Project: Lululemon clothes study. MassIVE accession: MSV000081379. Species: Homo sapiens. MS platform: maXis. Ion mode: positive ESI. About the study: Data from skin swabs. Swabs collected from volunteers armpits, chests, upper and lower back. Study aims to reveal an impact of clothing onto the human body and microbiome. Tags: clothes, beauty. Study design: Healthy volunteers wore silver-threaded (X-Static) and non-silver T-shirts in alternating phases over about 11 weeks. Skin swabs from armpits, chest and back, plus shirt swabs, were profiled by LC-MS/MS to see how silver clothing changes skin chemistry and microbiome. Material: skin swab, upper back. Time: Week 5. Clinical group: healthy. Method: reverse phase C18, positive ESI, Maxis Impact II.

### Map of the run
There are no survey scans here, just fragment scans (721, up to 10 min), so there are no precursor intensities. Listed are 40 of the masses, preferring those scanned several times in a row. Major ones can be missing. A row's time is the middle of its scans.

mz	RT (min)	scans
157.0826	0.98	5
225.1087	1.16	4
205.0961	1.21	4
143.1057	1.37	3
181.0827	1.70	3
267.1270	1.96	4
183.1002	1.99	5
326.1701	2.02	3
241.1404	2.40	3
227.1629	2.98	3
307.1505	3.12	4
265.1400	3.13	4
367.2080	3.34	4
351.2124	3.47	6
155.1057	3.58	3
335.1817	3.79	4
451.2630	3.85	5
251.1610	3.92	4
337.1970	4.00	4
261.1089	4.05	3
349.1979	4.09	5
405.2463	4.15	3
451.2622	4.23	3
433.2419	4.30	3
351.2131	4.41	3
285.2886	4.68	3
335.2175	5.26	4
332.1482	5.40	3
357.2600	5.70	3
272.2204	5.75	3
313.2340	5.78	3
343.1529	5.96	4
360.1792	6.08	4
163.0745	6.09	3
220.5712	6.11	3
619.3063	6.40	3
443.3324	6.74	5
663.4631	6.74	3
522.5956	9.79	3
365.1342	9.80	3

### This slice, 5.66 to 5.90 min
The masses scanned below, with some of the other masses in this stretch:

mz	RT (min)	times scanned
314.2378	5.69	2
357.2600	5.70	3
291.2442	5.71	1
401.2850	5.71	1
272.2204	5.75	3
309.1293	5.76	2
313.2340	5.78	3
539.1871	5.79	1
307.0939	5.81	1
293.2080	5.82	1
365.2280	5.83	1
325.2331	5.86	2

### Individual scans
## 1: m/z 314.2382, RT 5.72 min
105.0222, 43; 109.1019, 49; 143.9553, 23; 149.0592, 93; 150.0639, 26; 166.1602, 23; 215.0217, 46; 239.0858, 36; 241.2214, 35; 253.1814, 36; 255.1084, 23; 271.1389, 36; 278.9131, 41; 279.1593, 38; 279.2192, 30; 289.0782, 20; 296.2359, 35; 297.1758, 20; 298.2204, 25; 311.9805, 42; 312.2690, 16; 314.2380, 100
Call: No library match. No confident formula. Small ions: 166.1602 C11H20N+, 109.1019 C8H13+.

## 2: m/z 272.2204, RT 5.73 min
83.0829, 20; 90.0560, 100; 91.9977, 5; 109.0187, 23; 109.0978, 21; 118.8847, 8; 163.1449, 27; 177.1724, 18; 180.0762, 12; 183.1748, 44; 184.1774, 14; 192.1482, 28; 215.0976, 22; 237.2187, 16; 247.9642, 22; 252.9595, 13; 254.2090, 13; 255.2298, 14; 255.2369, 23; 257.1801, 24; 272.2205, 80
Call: C15H30NO3+; most likely C15H29NO3 as [M+H]+. No structure assigned.

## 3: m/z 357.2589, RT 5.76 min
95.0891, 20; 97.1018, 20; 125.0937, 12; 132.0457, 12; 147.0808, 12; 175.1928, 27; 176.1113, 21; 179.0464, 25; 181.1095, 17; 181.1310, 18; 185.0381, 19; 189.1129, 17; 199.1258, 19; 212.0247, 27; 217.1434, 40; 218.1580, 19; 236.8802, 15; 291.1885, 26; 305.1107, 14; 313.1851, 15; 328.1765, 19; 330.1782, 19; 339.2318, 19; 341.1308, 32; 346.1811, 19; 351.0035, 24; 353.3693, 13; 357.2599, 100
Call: Best ion formula, uncertain: C18H38NaO5+. This ion alone may not settle the call. Much of the strong signal is not assigned to this ion.

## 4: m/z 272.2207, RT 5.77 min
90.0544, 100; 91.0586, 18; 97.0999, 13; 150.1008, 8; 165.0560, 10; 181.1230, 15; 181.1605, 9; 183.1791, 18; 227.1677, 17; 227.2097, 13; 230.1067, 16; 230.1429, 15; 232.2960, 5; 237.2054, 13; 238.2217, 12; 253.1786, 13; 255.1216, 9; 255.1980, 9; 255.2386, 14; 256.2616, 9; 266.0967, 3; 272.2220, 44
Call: C15H30NO3+; most likely C15H29NO3 as [M+H]+. No structure assigned. Much of the strong signal is not assigned to this ion.

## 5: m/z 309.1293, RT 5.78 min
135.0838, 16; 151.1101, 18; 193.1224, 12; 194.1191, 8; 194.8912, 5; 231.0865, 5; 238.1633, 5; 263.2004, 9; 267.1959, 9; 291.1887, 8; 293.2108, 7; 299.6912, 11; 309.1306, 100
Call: Ion formula C14H22NaO6+; adduct and structure open. This ion alone may not settle the call.

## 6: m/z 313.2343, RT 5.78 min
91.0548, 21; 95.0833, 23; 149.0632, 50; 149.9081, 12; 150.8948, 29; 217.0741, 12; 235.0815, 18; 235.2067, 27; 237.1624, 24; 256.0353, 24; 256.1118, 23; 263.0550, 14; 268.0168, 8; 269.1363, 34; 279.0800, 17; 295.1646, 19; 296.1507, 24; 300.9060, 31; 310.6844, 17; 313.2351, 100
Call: Best ion formula, uncertain: C18H33O4+. A better scan would help confirm this. Much of the strong signal is not assigned to this ion.

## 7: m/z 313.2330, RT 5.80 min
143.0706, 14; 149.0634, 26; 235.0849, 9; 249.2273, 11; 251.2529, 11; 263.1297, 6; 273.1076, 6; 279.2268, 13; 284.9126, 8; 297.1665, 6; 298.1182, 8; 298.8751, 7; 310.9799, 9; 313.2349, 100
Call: Best ion formula, uncertain: C18H33O4+. A better scan would help confirm this.

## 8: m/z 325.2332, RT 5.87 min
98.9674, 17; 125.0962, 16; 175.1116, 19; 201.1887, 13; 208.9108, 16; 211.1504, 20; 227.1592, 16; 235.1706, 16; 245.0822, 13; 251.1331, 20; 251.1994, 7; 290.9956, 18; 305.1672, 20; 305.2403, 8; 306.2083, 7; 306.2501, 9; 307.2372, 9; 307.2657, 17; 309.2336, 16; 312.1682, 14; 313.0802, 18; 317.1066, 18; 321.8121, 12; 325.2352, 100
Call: Best ion formula, uncertain: C17H34NaO4+. This ion alone may not settle the call. Much of the strong signal is not assigned to this ion.

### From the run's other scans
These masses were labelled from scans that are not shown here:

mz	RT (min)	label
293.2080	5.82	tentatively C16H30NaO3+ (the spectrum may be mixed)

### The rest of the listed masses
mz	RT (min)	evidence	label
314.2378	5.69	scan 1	unknown
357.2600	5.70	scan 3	tentatively C18H38NaO5+ (the spectrum may be mixed)
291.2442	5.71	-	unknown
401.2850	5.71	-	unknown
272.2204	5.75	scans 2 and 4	probably C15H29NO3 [M+H]+
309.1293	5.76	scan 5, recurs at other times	probably C14H22NaO6+ (perhaps background, or a peak's tail)
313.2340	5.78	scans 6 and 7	tentatively C18H33O4+ (the spectrum may be mixed)
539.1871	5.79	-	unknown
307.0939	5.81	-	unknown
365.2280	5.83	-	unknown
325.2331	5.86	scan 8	tentatively C17H34NaO4+ (the spectrum may be mixed)